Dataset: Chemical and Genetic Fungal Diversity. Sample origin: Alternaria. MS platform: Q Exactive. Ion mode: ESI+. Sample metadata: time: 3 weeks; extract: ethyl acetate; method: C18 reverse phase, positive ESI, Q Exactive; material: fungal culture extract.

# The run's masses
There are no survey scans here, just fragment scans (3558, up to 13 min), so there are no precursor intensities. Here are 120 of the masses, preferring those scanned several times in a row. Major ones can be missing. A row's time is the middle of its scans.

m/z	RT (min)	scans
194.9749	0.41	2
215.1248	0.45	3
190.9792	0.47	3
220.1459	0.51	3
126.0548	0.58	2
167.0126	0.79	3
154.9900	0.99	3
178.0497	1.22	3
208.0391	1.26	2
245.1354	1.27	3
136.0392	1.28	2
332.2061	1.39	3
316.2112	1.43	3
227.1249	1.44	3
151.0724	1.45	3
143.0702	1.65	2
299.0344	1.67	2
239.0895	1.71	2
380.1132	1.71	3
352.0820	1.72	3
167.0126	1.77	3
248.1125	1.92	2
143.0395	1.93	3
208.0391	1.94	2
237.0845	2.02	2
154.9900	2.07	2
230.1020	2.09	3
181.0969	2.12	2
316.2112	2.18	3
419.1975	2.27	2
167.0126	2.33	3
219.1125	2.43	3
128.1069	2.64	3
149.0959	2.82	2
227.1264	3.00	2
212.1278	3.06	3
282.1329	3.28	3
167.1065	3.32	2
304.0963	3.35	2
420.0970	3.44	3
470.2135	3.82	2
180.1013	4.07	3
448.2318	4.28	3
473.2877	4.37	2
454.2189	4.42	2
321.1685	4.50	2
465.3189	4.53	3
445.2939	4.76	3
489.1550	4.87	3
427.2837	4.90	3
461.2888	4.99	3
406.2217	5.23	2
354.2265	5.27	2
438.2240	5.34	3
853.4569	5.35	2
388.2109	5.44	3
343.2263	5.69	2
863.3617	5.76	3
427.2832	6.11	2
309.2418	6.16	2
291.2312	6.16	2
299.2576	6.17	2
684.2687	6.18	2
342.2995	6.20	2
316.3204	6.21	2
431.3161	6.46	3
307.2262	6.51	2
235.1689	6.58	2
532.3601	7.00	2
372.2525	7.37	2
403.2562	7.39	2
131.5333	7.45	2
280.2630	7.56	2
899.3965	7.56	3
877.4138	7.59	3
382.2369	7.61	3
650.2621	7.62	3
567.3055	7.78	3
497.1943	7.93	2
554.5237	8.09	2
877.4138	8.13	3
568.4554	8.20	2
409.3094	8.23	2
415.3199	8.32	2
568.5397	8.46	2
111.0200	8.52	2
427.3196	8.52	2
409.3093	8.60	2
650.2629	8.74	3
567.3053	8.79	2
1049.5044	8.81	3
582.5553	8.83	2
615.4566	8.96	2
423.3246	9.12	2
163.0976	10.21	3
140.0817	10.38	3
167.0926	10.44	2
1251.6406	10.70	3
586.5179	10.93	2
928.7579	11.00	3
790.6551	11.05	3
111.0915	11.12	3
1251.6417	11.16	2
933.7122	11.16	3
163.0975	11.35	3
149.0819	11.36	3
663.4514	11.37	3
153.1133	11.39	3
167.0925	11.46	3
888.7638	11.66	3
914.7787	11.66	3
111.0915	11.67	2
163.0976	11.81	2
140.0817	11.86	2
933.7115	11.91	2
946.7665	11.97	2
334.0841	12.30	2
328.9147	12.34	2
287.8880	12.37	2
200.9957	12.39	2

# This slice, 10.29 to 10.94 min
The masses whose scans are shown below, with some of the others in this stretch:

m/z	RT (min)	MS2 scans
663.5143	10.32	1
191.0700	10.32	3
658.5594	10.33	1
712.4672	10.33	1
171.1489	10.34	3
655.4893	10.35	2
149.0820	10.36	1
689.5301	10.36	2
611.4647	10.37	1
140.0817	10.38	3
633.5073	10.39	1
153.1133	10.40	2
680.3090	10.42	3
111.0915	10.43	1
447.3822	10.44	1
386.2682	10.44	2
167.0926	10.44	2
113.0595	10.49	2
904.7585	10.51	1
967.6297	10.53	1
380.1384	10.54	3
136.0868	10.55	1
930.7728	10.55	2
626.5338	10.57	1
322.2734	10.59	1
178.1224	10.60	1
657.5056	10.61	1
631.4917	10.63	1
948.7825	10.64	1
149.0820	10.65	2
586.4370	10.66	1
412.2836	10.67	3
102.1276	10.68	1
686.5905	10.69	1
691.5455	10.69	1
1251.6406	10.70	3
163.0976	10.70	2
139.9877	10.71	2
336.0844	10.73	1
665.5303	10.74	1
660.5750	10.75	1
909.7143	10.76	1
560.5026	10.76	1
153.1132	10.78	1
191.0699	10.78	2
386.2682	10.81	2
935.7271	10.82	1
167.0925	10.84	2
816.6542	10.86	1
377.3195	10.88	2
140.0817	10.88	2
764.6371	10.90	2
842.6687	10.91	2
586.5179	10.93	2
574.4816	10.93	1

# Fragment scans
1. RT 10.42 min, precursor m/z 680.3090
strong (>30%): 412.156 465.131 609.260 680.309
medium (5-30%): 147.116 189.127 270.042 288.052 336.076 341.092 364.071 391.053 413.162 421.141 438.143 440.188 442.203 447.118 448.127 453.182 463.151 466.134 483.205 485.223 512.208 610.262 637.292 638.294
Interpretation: Low-mass fragments fit 147.116 C11H15+. Tentative formulas, best first: C34H50NO11S+, score 0.26.

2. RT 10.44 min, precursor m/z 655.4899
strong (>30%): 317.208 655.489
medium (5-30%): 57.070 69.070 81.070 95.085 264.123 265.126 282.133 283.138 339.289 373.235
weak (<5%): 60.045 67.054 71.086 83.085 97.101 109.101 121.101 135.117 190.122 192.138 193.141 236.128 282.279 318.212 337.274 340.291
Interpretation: Tentative composition C39H68NaO6+.
Fragment ions:
  m/z 57.070 C4H9+
  m/z 67.054 C5H7+
  m/z 69.070 C5H9+
  m/z 71.086 C5H11+
  m/z 81.070 C6H9+
  m/z 83.085 C6H11+
  m/z 95.085 C7H11+
  m/z 97.101 C7H13+
  m/z 109.101 C8H13+
  m/z 121.101 C9H13+
  m/z 135.117 C10H15+
  m/z 317.208 C18H30NaO3+
  m/z 337.274 C21H37O3+
  m/z 339.289 C21H39O3+
  m/z 373.235 C21H34NaO4+
  m/z 655.489 C39H68NaO6+ precursor

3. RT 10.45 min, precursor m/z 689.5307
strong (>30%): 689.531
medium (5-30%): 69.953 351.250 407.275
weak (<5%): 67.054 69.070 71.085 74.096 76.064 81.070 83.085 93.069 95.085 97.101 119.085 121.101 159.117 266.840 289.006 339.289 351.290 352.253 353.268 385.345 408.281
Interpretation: Ion C40H74NaO7+, likely [M+Na]+ of C40H74O7; structure open. A better scan would help confirm this.
Fragment ions:
  m/z 67.054 C5H7+
  m/z 69.070 C5H9+
  m/z 81.070 C6H9+
  m/z 83.085 C6H11+
  m/z 95.085 C7H11+
  m/z 119.085 C9H11+
  m/z 121.101 C9H13+
  m/z 339.289 C21H39O3+
  m/z 351.250 C19H36NaO4+
  m/z 353.268 C21H37O4+
  m/z 407.275 C22H40NaO5+
  m/z 689.531 C40H74NaO7+ precursor

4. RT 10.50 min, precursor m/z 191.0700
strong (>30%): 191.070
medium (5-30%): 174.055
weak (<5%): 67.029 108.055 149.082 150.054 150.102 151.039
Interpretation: Tentative composition C11H11O3+. Another ion of the same compound would help confirm this.

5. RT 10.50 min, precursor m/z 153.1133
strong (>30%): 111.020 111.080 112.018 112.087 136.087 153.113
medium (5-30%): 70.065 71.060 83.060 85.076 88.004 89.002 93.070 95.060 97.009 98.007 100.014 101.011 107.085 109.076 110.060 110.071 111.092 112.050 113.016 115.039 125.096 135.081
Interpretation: The ion is C7H13N4+.

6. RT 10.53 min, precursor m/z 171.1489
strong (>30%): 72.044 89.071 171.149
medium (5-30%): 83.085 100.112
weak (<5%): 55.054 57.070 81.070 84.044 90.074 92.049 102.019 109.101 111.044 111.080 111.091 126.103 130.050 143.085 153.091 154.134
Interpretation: Ion C9H19N2O+, likely [M+H]+ of C9H18N2O; structure open.
Fragment ions:
  m/z 55.054 C4H7+
  m/z 72.044 C3H6NO+ (C6H13N lost)
  m/z 83.085 C6H11+ (C3H8N2O lost)
  m/z 89.071 C3H9N2O+ (C6H10 lost)
  m/z 100.112 C6H14N+ (C3H5NO lost)
  m/z 171.149 C9H19N2O+ precursor
Ranked candidates for C9H18N2O [M+H]+:
  3-Cyclohexyl-1,1-dimethylurea, CN(C)C(=O)NC1CCCCC1 (0.28)
  something else (0.72)

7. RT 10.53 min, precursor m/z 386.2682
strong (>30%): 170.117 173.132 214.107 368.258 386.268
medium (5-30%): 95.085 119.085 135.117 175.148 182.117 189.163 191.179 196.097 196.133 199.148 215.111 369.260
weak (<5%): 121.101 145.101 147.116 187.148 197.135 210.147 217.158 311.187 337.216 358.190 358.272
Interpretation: Ion C24H36NO3+, likely [M+H]+ of C24H35NO3; structure open.
Fragment ions:
  m/z 95.085 C7H11+
  m/z 119.085 C9H11+
  m/z 135.117 C10H15+
  m/z 145.101 C11H13+
  m/z 147.116 C11H15+
  m/z 170.117 C9H16NO2+
  m/z 173.132 C13H17+
  m/z 175.148 C13H19+
  m/z 182.117 C10H16NO2+
  m/z 187.148 C14H19+
  m/z 189.163 C14H21+
  m/z 191.179 C14H23+
  m/z 196.097 C10H14NO3+
  m/z 196.133 C11H18NO2+
  m/z 199.148 C15H19+
  m/z 217.158 C15H21O+
  m/z 368.258 C24H34NO2+ (H2O lost)
  m/z 386.268 C24H36NO3+ precursor

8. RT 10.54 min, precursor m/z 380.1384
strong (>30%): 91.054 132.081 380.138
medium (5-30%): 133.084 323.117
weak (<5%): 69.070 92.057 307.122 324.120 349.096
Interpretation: [M+H]+ of C24H17N3O2, probably Benzomalvin B, CN1C(=O)c2ccccc2-n2c(nc3ccccc3c2=O)C1=Cc1ccccc1. Likely class: Pyrimidodiazepines.
Fragment ions:
  m/z 91.054 C7H7+ benzyl/tropylium
  m/z 132.081 C9H10N+
  m/z 323.117 C22H15N2O+ (C2H3NO lost)
  m/z 380.138 C24H18N3O2+ precursor
Ranked candidates for C24H17N3O2 [M+H]+:
  Benzomalvin B, CN1C(=O)c2ccccc2-n2c(nc3ccccc3c2=O)C1=Cc1ccccc1 (0.73)
  something else (0.27)

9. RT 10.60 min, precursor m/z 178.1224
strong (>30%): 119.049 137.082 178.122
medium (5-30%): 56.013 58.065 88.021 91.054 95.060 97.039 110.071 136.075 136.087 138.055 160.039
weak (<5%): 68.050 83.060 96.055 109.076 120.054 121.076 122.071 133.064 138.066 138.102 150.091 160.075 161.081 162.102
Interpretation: The ion is C11H16NO+.

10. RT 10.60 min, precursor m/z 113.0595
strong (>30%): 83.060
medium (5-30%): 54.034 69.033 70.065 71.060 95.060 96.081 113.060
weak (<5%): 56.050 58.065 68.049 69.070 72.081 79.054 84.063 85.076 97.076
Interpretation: Low-mass fragments fit 83.060 C4H7N2+, 71.060 C3H7N2+, 69.033 C4H5O+, 54.034 C3H4N+.

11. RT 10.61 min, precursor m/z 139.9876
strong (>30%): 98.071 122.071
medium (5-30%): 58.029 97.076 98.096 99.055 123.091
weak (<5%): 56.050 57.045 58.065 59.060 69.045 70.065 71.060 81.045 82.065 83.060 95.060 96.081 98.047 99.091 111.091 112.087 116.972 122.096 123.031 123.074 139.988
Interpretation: Unknown.

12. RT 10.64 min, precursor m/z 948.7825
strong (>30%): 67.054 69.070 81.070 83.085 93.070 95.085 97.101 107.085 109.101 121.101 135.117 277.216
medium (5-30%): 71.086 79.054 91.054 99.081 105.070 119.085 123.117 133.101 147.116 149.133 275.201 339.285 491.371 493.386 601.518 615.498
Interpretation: Tentative composition C57H106NO9+.
Fragment ions:
  m/z 67.054 C5H7+
  m/z 69.070 C5H9+
  m/z 71.086 C5H11+
  m/z 79.054 C6H7+
  m/z 81.070 C6H9+
  m/z 83.085 C6H11+
  m/z 91.054 C7H7+
  m/z 93.070 C7H9+
  m/z 95.085 C7H11+
  m/z 97.101 C7H13+
  m/z 99.081 C6H11O+
  m/z 105.070 C8H9+
  m/z 107.085 C8H11+
  m/z 109.101 C8H13+
  m/z 119.085 C9H11+
  m/z 121.101 C9H13+
  m/z 123.117 C9H15+
  m/z 133.101 C10H13+
  m/z 135.117 C10H15+
  m/z 147.116 C11H15+
  m/z 149.133 C11H17+
  m/z 277.216 C18H29O2+
  m/z 491.371 C30H51O5+
  m/z 493.386 C30H53O5+
  m/z 601.518 C39H69O4+
  m/z 615.498 C39H67O5+

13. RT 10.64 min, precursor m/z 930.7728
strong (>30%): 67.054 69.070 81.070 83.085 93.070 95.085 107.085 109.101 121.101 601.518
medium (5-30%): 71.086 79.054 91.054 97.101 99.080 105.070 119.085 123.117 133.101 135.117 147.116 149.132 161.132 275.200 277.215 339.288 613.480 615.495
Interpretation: Ion C57H104NO8+, likely [M+NH4]+ of C57H100O8; structure open.
Fragment ions:
  m/z 67.054 C5H7+
  m/z 69.070 C5H9+
  m/z 71.086 C5H11+
  m/z 79.054 C6H7+
  m/z 81.070 C6H9+
  m/z 83.085 C6H11+
  m/z 91.054 C7H7+
  m/z 93.070 C7H9+
  m/z 95.085 C7H11+
  m/z 97.101 C7H13+
  m/z 99.080 C6H11O+
  m/z 105.070 C8H9+
  m/z 107.085 C8H11+
  m/z 109.101 C8H13+
  m/z 119.085 C9H11+
  m/z 121.101 C9H13+
  m/z 123.117 C9H15+
  m/z 133.101 C10H13+
  m/z 135.117 C10H15+
  m/z 147.116 C11H15+
  m/z 149.132 C11H17+
  m/z 161.132 C12H17+
  m/z 275.200 C18H27O2+
  m/z 277.215 C18H29O2+
  m/z 339.288 C21H39O3+
  m/z 601.518 C39H69O4+
  m/z 613.480 C39H65O5+

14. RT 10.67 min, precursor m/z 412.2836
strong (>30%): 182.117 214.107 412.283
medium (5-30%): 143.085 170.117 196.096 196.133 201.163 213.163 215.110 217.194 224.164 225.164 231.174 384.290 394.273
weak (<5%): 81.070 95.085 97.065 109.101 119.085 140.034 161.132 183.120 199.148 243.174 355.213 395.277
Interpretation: The ion is C26H38NO3+. Likely class: Prenol lipids.
Fragment ions:
  m/z 95.085 C7H11+
  m/z 97.065 C6H9O+
  m/z 119.085 C9H11+
  m/z 143.085 C11H11+
  m/z 170.117 C9H16NO2+
  m/z 182.117 C10H16NO2+
  m/z 196.096 C10H14NO3+
  m/z 196.133 C11H18NO2+
  m/z 201.163 C15H21+
  m/z 213.163 C16H21+
  m/z 217.194 C16H25+
  m/z 224.164 C13H22NO2+
  m/z 225.164 C17H21+
  m/z 231.174 C16H23O+
  m/z 243.174 C17H23O+
  m/z 384.290 C25H38NO2+ (CO lost)
  m/z 394.273 C26H36NO2+ (H2O lost)
  m/z 412.283 C26H38NO3+ precursor

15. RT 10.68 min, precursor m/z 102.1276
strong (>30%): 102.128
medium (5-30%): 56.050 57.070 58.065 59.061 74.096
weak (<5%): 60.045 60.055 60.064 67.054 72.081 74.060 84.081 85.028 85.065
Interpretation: The ion is C6H16N+. Likely class: Organonitrogen compounds.
Fragment ions:
  m/z 57.070 C4H9+ (C2H7N lost)
  m/z 58.065 C3H8N+ (C3H8 lost)
  m/z 72.081 C4H10N+ (C2H6 lost)
  m/z 74.096 C4H12N+ (C2H4 lost)
  m/z 102.128 C6H16N+ precursor

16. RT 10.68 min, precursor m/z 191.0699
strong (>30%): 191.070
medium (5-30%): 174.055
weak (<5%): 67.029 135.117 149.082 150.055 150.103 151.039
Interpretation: The ion is C11H11O3+. Another ion of the same compound would help confirm this.

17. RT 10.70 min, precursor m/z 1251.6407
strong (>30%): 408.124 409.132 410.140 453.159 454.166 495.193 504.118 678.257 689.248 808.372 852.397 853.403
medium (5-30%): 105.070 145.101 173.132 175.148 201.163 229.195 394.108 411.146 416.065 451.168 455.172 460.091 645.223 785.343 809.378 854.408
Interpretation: Low-mass fragments fit 173.132 C13H17+, 145.101 C11H13+, 105.070 C8H9+.

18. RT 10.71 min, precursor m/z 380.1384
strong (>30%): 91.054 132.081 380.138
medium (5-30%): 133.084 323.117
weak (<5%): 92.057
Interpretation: [M+H]+ of C24H17N3O2, probably Benzomalvin B, CN1C(=O)c2ccccc2-n2c(nc3ccccc3c2=O)C1=Cc1ccccc1. Likely class: Pyrimidodiazepines.
Fragment ions:
  m/z 91.054 C7H7+ benzyl/tropylium
  m/z 132.081 C9H10N+
  m/z 323.117 C22H15N2O+ (C2H3NO lost)
  m/z 380.138 C24H18N3O2+ precursor
Ranked candidates for C24H17N3O2 [M+H]+:
  Benzomalvin B, CN1C(=O)c2ccccc2-n2c(nc3ccccc3c2=O)C1=Cc1ccccc1 (0.73)
  something else (0.27)

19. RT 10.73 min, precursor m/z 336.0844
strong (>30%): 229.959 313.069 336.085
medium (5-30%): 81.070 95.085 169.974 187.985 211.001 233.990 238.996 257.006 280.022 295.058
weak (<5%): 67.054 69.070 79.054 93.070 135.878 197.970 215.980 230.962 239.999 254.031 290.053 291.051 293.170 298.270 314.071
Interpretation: Neutral losses: C4H8 to 280.022. Low-mass fragments fit 95.085 C7H11+, 81.070 C6H9+.

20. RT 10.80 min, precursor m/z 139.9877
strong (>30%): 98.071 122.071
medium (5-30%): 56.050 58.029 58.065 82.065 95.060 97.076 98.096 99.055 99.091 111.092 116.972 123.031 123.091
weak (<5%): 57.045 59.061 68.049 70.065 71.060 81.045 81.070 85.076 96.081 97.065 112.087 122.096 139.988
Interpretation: Unassigned.

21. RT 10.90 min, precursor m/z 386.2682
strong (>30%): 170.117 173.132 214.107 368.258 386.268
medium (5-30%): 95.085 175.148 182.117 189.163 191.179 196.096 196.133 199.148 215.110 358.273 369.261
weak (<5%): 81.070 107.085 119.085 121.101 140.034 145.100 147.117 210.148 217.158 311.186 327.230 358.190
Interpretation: Ion C24H36NO3+, likely [M+H]+ of C24H35NO3; structure open.
Fragment ions:
  m/z 95.085 C7H11+
  m/z 119.085 C9H11+
  m/z 121.101 C9H13+
  m/z 147.117 C11H15+
  m/z 170.117 C9H16NO2+
  m/z 173.132 C13H17+
  m/z 175.148 C13H19+
  m/z 182.117 C10H16NO2+
  m/z 189.163 C14H21+
  m/z 191.179 C14H23+
  m/z 196.096 C10H14NO3+
  m/z 196.133 C11H18NO2+
  m/z 199.148 C15H19+
  m/z 358.273 C23H36NO2+ (CO lost)
  m/z 368.258 C24H34NO2+ (H2O lost)
  m/z 386.268 C24H36NO3+ precursor

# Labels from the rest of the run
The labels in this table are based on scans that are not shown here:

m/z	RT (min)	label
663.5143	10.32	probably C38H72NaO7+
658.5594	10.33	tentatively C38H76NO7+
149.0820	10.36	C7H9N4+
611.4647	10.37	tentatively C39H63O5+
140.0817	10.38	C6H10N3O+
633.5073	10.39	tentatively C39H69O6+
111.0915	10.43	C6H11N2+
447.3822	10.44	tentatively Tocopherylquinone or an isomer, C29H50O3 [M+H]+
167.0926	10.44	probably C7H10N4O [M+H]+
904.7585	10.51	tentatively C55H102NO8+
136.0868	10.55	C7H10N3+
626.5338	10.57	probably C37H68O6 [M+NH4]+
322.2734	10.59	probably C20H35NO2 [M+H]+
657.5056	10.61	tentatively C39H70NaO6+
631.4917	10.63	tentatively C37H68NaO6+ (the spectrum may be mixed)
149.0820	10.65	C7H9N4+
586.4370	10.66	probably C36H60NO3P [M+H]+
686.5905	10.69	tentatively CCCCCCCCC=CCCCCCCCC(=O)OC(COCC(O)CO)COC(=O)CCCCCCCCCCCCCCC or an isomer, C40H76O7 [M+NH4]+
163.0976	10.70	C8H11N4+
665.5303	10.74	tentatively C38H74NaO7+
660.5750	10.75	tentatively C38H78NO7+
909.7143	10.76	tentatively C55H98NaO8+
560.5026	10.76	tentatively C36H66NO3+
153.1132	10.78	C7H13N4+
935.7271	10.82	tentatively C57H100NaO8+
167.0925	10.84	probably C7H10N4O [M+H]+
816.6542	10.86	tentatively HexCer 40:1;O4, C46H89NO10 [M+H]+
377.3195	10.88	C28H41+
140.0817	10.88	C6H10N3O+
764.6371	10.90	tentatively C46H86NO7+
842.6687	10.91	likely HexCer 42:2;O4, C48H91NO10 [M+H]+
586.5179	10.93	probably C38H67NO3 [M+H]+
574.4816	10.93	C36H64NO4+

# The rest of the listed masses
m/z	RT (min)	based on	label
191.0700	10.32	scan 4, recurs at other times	tentatively C11H11O3+ (perhaps background, or a peak's tail)
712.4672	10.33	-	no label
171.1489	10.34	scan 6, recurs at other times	probably C9H18N2O [M+H]+ (perhaps background, or a peak's tail)
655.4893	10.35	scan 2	tentatively C39H68NaO6+
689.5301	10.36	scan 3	probably C40H74O7 [M+Na]+
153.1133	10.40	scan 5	probably C7H13N4+
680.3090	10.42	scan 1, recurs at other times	no label (perhaps background, or a peak's tail)
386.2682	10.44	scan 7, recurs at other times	probably C24H35NO3 [M+H]+ (perhaps background, or a peak's tail)
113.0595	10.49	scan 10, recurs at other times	no label (perhaps background, or a peak's tail)
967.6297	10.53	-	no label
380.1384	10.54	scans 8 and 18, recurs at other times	likely Benzomalvin B, C24H17N3O2 [M+H]+ (perhaps background, or a peak's tail)
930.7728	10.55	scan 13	probably C57H100O8 [M+NH4]+
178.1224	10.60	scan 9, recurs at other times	probably C11H16NO+ (perhaps background, or a peak's tail)
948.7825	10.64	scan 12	tentatively C57H106NO9+
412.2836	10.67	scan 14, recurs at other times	C26H38NO3+ (perhaps background, or a peak's tail)
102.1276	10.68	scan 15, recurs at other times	C6H16N+ (perhaps background, or a peak's tail)
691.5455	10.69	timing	probably [M+Na]+ of the molecule that gives 686.5905 (C40H76O7)
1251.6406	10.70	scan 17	no label
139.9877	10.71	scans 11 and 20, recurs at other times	no label (perhaps background, or a peak's tail)
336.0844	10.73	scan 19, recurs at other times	no label (perhaps background, or a peak's tail)
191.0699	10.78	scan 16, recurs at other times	probably C11H11O3+ (perhaps background, or a peak's tail)
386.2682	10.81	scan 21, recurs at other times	probably C24H35NO3 [M+H]+ (perhaps background, or a peak's tail)

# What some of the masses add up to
- At 10.69 min, 2 masses probably come from one molecule, tentatively CCCCCCCCC=CCCCCCCCC(=O)OC(COCC(O)CO)COC(=O)CCCCCCCCCCCCCCC or an isomer (C40H76O7): 686.5905 [M+NH4]+ and 691.5455 [M+Na]+.